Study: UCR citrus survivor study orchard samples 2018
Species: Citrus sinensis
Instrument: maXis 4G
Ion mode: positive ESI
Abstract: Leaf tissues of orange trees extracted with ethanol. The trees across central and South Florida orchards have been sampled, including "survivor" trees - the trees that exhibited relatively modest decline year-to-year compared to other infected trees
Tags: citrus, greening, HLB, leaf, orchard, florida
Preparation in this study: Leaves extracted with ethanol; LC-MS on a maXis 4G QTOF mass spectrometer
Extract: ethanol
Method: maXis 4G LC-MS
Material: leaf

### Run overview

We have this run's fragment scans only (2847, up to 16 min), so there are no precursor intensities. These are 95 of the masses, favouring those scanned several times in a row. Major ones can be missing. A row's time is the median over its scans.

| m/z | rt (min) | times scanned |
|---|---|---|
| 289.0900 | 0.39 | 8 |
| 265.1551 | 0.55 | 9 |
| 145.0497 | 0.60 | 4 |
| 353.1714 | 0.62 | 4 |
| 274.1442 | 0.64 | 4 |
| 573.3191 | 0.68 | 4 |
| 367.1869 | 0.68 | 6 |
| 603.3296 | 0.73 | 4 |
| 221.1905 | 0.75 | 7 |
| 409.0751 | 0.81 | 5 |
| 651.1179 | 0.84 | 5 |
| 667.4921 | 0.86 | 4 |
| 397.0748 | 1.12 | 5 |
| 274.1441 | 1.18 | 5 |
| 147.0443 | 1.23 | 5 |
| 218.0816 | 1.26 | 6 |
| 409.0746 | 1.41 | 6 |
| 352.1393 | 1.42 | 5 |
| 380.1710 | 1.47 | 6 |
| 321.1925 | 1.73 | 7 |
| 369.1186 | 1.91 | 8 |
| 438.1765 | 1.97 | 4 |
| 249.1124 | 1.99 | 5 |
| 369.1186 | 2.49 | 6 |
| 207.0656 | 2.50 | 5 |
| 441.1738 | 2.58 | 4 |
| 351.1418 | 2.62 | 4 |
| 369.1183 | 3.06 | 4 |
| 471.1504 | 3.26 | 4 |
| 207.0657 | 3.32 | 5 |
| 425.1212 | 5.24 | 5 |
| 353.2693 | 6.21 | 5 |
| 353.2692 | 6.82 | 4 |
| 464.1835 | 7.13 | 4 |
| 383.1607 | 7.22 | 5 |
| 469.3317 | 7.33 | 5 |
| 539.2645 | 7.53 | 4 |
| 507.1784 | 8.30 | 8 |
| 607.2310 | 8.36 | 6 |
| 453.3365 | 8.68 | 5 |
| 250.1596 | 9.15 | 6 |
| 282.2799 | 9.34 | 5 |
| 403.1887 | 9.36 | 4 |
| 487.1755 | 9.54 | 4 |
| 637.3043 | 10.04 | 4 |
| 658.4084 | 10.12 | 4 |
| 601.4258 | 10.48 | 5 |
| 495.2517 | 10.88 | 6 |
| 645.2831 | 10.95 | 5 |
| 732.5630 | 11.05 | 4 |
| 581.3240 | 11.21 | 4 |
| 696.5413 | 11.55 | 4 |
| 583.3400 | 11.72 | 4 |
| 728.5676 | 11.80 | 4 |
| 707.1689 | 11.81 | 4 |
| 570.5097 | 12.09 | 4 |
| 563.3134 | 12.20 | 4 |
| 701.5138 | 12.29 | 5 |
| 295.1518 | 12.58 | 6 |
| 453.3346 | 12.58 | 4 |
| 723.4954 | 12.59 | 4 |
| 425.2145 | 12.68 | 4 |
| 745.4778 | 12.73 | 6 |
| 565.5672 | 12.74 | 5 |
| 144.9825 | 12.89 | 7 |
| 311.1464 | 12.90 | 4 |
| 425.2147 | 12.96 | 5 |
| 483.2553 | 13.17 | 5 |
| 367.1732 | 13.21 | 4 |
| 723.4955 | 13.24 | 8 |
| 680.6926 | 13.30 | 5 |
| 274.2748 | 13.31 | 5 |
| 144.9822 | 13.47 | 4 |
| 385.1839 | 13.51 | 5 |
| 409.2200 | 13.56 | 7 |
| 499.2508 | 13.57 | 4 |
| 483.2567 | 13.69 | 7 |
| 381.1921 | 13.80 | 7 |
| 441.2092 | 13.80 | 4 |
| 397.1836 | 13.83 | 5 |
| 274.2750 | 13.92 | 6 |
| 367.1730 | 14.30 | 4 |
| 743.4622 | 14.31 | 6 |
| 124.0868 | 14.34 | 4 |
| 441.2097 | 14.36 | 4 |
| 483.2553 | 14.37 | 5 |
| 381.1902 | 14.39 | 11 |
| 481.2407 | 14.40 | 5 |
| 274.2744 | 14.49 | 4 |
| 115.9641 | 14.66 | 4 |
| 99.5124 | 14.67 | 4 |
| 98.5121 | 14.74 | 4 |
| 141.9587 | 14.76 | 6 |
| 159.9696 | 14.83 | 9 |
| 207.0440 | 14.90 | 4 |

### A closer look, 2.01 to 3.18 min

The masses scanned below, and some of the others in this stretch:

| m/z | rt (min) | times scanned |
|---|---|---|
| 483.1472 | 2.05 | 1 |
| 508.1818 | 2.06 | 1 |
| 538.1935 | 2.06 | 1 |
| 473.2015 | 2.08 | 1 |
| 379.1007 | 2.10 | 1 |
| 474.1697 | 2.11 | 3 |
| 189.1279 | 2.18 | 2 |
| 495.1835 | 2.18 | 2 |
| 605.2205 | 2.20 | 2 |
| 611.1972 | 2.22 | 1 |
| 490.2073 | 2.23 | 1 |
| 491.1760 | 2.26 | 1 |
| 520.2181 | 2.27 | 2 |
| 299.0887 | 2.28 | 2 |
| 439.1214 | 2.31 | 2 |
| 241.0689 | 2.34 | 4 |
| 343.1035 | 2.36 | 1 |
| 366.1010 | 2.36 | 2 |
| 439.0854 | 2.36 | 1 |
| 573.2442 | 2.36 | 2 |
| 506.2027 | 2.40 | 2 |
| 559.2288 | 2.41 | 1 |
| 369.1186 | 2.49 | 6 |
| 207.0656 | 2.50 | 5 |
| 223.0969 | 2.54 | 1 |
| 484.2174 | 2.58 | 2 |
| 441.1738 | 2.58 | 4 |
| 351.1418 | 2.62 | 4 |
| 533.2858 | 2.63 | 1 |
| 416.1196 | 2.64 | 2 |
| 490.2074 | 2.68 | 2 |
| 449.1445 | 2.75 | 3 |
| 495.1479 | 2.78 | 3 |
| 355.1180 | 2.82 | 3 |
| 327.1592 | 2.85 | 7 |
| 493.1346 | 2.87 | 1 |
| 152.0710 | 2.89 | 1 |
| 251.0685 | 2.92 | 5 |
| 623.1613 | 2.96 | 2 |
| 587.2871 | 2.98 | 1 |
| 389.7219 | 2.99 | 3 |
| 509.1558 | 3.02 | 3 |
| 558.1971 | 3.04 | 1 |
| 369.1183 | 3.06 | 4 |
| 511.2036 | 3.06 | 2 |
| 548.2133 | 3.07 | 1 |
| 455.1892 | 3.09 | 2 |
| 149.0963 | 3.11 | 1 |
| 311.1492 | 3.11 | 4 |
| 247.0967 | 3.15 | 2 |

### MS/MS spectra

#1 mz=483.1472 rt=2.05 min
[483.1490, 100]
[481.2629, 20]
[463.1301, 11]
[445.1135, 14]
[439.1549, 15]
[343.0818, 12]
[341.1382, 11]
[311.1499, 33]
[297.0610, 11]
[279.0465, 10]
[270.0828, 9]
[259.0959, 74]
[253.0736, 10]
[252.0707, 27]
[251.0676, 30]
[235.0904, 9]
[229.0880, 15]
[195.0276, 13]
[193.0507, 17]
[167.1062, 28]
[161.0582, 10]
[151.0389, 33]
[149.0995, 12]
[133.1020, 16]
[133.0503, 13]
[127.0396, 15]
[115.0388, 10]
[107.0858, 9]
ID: Small ions: 127.0396 C6H7O3+, 115.0388 C5H7O3+, 107.0858 C8H11+.

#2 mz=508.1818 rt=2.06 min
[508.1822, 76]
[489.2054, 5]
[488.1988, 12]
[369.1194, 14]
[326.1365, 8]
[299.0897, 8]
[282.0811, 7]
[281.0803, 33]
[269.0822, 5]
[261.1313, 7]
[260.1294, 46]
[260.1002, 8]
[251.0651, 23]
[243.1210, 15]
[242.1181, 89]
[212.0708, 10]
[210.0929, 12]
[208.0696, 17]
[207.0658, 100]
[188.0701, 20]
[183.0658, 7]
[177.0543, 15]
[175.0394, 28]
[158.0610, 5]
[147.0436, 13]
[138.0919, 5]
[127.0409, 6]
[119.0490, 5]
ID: Ion formula probably C24H30NO11+. (p = 0.55).
Peak assignments:
119.0490 C8H7O+
138.0919 C8H12NO+
147.0436 C9H7O2+
158.0610 C10H8NO+
175.0394 C10H7O3+
177.0543 C10H9O3+
183.0658 C9H11O4+
188.0701 C11H10NO2+
207.0658 C11H11O4+
212.0708 C13H10NO2+
242.1181 C15H16NO2+
281.0803 C17H13O4+
369.1194 C17H21O9+
508.1822 C24H30NO11+ precursor

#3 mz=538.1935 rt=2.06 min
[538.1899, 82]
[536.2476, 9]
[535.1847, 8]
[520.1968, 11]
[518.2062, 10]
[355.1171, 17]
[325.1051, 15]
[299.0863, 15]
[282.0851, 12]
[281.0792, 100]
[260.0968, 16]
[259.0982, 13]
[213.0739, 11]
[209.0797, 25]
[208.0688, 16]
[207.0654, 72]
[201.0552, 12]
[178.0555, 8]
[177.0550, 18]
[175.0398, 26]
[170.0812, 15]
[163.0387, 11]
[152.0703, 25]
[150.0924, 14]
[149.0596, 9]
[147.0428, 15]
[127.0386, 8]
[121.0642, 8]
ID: Composition C25H32NO12+; not identified further. This scan alone may not settle the call.

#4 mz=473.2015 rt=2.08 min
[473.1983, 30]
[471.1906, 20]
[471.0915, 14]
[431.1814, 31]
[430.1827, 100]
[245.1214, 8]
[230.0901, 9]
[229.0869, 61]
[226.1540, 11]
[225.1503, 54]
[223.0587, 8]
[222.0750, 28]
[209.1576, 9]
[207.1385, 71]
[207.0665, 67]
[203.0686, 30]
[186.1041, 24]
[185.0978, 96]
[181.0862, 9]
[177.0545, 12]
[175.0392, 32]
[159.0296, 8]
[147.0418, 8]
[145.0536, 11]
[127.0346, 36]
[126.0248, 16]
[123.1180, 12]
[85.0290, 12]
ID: Composition C22H33O11+; not identified further. This scan alone may not settle the call.

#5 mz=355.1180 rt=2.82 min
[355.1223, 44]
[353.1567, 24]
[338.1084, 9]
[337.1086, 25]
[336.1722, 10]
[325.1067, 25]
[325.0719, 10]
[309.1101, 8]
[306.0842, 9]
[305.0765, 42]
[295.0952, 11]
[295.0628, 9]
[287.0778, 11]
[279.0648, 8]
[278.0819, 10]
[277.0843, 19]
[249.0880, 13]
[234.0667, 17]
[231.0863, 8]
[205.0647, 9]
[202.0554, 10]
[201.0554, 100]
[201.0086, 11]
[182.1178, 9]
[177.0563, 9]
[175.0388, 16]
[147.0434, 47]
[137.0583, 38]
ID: Composition C20H19O6+; not identified further.

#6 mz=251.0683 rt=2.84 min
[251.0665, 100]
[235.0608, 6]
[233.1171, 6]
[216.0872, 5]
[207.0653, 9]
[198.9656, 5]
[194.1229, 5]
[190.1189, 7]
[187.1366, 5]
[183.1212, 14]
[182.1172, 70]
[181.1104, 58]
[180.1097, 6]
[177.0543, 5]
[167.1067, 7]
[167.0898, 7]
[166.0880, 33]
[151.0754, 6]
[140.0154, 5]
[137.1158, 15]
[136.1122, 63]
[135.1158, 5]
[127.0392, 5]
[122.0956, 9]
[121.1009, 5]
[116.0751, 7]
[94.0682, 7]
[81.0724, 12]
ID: Small ions: 127.0392 C6H7O3+.

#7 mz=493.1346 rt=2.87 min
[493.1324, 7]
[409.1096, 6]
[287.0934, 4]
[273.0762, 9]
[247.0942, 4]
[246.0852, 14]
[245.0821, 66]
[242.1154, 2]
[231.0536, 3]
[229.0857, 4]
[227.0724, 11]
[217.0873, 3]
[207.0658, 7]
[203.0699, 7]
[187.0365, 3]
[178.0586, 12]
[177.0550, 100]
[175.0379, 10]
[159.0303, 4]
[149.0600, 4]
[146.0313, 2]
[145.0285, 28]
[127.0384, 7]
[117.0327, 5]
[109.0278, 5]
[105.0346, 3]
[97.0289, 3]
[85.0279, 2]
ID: Ion formula probably C23H25O12+. (p = 0.73).
Peak assignments:
109.0278 C6H5O2+
117.0327 C8H5O+
127.0384 C6H7O3+
145.0285 C9H5O2+
177.0550 C10H9O3+
203.0699 C12H11O3+
207.0658 C11H11O4+
229.0857 C14H13O3+
273.0762 C15H13O5+
493.1324 C23H25O12+ precursor

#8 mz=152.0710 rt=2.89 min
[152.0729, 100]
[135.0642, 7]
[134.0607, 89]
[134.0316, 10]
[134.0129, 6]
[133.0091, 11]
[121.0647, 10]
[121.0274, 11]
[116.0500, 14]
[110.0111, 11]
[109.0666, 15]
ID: Neutral losses: H2O to 134.0607, 2 H2O to 116.0500. Candidate ion formulas, none certain: C8H10NO2+ 0.95. If right, neutral C8H9NO2, [M+H]+. If C8H10NO2+: assigned ions: 134.0607 C8H8NO+, 116.0500 C8H6N+.

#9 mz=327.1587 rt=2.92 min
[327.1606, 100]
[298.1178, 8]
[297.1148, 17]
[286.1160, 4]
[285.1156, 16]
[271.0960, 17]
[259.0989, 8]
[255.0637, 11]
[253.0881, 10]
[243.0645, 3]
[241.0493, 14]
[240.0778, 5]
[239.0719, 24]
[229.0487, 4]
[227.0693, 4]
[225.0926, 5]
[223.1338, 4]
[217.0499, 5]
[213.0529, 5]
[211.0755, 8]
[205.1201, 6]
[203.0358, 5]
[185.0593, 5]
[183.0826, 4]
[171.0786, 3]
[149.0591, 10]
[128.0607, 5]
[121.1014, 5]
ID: Ion formula probably C20H23O4+. This scan alone may not settle the call.

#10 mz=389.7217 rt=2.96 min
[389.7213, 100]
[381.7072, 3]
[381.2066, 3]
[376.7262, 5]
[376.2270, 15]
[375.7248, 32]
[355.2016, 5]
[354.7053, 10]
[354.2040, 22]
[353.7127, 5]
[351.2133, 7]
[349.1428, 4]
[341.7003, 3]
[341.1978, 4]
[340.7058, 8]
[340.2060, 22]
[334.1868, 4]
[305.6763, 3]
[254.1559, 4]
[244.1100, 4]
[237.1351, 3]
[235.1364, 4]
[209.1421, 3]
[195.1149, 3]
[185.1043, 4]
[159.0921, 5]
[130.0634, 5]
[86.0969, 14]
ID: Small ions: 159.0921 C10H11N2+, 86.0969 C5H12N+.

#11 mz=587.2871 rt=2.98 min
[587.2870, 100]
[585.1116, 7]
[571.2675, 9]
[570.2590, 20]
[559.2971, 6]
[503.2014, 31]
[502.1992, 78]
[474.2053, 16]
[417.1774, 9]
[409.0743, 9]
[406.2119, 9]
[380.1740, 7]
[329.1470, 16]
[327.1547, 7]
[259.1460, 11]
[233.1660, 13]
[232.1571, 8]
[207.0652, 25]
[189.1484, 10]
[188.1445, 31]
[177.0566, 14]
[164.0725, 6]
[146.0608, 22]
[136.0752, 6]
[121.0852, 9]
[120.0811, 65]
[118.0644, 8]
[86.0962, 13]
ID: C33H39N4O6+; most likely C33H38N4O6 as [M+H]+. No structure assigned. This scan alone may not settle the call. (p = 0.72).
Peak assignments:
86.0962 C5H12N+
118.0644 C8H8N+
120.0811 C8H10N+
136.0752 C8H10NO+
146.0608 C9H8NO+
177.0566 C13H7N+•
188.1445 C13H18N+
207.0652 C11H11O4+
232.1571 C14H20N2O+•
233.1660 C14H21N2O+
327.1547 C15H23N2O6+
329.1470 C13H21N4O6+
406.2119 C24H28N3O3+
417.1774 C20H25N4O6+
502.1992 C28H28N3O6+ loss of C5H11N
570.2590 C33H36N3O6+ loss of NH3
571.2675 C33H37N3O6+•
587.2870 C33H39N4O6+ precursor

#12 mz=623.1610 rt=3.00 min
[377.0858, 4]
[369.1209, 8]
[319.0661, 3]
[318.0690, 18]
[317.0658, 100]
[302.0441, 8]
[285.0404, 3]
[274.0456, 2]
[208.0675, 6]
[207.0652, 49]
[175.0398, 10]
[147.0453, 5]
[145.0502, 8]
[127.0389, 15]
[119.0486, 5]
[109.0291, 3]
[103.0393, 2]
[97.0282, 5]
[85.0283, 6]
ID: [M+H]+ of C28H30O16; a weak lead is COc1cc(-c2oc3cc(O)cc(O)c3c(=O)c2OC2OC(COC(=O)CC(C)(O)CC(=O)O)C(O)C(O)C2O)ccc1O or something close to it. (p = 0.52).
Structure candidates for C28H30O16 [M+H]+, most likely first:
COc1cc(-c2oc3cc(O)cc(O)c3c(=O)c2OC2OC(COC(=O)CC(C)(O)CC(=O)O)C(O)C(O)C2O)ccc1O (0.23)
other (0.77)
Peak assignments:
85.0283 C4H5O2+
97.0282 C5H5O2+
119.0486 C8H7O+
127.0389 C6H7O3+
145.0502 C6H9O4+
175.0398 C10H7O3+
207.0652 C11H11O4+
317.0658 C16H13O7+
377.0858 C18H17O9+

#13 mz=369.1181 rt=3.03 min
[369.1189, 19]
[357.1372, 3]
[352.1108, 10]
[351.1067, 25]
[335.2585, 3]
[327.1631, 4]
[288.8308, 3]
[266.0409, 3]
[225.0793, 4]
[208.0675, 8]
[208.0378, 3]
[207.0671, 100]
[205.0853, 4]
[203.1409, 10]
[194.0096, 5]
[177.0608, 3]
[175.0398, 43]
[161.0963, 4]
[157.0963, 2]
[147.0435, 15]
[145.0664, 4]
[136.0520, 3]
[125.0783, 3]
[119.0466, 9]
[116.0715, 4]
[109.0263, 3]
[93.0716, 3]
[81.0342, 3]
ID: Composition C17H21O9+; not identified further. This scan alone may not settle the call.

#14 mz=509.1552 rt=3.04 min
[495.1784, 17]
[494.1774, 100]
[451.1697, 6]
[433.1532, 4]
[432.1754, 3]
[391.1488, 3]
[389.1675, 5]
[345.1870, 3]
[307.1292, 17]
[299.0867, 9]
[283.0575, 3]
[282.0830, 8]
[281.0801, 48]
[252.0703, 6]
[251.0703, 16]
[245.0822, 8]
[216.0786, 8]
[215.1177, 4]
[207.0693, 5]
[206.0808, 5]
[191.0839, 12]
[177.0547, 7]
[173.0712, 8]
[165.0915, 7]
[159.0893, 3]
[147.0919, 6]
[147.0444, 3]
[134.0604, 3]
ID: Small ions: 165.0915 C10H13O2+, 147.0919 C9H11N2+.

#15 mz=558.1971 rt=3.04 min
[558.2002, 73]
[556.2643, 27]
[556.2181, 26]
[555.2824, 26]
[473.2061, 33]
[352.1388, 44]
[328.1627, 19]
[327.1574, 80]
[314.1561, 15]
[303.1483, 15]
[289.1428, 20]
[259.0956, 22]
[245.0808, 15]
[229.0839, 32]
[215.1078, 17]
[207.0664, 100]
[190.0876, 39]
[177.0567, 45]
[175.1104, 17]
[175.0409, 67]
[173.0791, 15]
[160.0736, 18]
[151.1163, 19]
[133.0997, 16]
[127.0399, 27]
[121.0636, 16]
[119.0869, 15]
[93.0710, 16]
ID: Ion formula probably C28H32NO11+. This scan alone may not settle the call.

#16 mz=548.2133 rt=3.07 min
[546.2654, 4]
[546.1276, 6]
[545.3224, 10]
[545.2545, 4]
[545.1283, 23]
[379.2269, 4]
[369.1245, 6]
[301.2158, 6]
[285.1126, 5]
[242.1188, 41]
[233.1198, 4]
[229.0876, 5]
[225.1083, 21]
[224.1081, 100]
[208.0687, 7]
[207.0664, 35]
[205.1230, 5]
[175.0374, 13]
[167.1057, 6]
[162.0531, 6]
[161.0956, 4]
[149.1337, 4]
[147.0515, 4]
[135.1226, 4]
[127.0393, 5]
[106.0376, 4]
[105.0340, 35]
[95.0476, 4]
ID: Ion formula probably C27H34NO11+. Another ion of the same compound would help confirm this.

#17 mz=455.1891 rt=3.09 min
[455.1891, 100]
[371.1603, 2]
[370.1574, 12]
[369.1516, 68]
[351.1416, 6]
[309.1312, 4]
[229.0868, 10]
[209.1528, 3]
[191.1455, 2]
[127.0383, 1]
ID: C20H32NaO10+; most likely C20H32O10 as [M+Na]+. No structure assigned. (p = 0.85).
Peak assignments:
209.1528 C13H21O2+
229.0868 C14H13O3+
309.1312 C14H22NaO6+
351.1416 C16H24NaO7+
369.1516 C16H26NaO8+ loss of C4H6O2
455.1891 C20H32NaO10+ precursor

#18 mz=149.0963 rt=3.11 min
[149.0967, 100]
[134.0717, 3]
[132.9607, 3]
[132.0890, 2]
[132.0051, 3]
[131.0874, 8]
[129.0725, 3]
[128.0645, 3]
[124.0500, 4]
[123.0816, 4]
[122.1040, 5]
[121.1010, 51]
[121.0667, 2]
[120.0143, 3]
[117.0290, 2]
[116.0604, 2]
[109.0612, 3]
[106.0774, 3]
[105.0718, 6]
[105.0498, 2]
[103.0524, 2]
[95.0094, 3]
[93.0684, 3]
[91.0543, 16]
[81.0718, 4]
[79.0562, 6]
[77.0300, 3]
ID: C10H13O+; most likely C10H14O2 as [M+H-H2O]+. No structure assigned. This scan alone may not settle the call. (p = 0.70).
Structure candidates for C10H14O2 [M+H-H2O]+, most likely first:
4-hydroxy-3-methyl-6-propan-2-ylidenecyclohex-2-en-1-one, CC1=CC(=O)C(=C(C)C)CC1O (0.20)
C=C(C)C1CC(=O)C2(C)OC2C1 (0.05)
4-hydroxy-2,5,5-trimethylcyclohepta-2,6-dien-1-one, CC1=CC(O)C(C)(C)C=CC1=O (0.03)
other (0.72)
Peak assignments:
91.0543 C7H7+ loss of C3H6O
121.1010 C9H13+ loss of CO
149.0967 C10H13O+ precursor

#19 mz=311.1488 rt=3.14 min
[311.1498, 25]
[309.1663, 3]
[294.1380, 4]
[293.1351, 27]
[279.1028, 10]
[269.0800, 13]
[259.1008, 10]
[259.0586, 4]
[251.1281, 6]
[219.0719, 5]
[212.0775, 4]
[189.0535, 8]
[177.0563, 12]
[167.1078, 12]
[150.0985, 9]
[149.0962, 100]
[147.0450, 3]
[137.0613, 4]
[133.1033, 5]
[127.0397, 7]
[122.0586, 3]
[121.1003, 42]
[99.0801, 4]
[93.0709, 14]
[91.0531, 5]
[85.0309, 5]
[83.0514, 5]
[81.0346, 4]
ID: Ion formula probably C16H23O6+. (p = 0.61).
Peak assignments:
93.0709 C7H9+
99.0801 C6H11O+
121.1003 C9H13+
127.0397 C6H7O3+
149.0962 C10H13O+
251.1281 C14H19O4+ loss of C2H4O2
311.1498 C16H23O6+ precursor

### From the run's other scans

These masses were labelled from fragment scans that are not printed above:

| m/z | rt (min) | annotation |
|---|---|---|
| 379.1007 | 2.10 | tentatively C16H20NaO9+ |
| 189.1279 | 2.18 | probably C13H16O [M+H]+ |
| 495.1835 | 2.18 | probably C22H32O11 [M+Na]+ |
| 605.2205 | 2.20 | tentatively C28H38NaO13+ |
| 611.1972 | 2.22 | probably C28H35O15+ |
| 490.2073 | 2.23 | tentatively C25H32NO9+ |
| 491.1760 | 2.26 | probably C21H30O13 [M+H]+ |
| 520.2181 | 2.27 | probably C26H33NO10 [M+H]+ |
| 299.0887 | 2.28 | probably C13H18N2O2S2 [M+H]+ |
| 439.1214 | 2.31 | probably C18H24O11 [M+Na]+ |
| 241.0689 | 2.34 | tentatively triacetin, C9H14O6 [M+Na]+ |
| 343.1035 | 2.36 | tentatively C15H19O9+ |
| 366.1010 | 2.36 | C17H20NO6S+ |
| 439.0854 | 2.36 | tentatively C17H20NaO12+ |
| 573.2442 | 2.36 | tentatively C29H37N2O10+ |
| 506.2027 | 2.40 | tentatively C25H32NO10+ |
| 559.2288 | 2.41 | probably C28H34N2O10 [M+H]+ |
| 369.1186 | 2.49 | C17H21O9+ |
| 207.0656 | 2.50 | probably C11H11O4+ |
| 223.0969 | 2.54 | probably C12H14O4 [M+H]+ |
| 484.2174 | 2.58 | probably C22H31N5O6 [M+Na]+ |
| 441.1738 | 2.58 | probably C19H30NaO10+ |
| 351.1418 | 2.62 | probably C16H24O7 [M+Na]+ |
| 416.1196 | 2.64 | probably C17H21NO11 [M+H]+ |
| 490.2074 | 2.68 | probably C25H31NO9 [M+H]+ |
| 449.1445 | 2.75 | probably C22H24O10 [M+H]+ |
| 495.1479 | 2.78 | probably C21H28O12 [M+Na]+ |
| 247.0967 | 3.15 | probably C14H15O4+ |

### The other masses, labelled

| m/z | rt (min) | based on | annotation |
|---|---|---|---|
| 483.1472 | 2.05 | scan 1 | unknown |
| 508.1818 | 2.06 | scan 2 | tentatively C24H30NO11+ |
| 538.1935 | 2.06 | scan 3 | probably C25H32NO12+ |
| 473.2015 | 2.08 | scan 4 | probably C22H33O11+ |
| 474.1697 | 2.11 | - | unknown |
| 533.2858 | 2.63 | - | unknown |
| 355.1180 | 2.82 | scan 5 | probably C20H19O6+ |
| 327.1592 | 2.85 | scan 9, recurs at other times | tentatively C20H23O4+ (perhaps background, or a peak's tail) |
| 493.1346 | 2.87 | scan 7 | tentatively C23H25O12+ |
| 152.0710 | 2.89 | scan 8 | unknown |
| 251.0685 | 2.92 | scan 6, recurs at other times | unknown (perhaps background, or a peak's tail) |
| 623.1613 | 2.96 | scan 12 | tentatively COc1cc(-c2oc3cc(O)cc(O)c3c(=O)c2OC2OC(COC(=O)CC(C)(O)CC(=O)O)C(O)C(O)C2O)ccc1O or an isomer, C28H30O16 [M+H]+ |
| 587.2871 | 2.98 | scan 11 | probably C33H38N4O6 [M+H]+ |
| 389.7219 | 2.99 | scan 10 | unknown |
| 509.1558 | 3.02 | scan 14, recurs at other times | unknown (perhaps background, or a peak's tail) |
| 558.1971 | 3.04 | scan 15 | tentatively C28H32NO11+ |
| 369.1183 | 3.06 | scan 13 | probably C17H21O9+ |
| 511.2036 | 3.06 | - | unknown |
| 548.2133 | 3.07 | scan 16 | tentatively C27H34NO11+ |
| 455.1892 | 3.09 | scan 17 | probably C20H32O10 [M+Na]+ |
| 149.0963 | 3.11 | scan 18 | probably C10H14O2 [M+H-H2O]+ |
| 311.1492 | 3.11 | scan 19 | tentatively C16H23O6+ |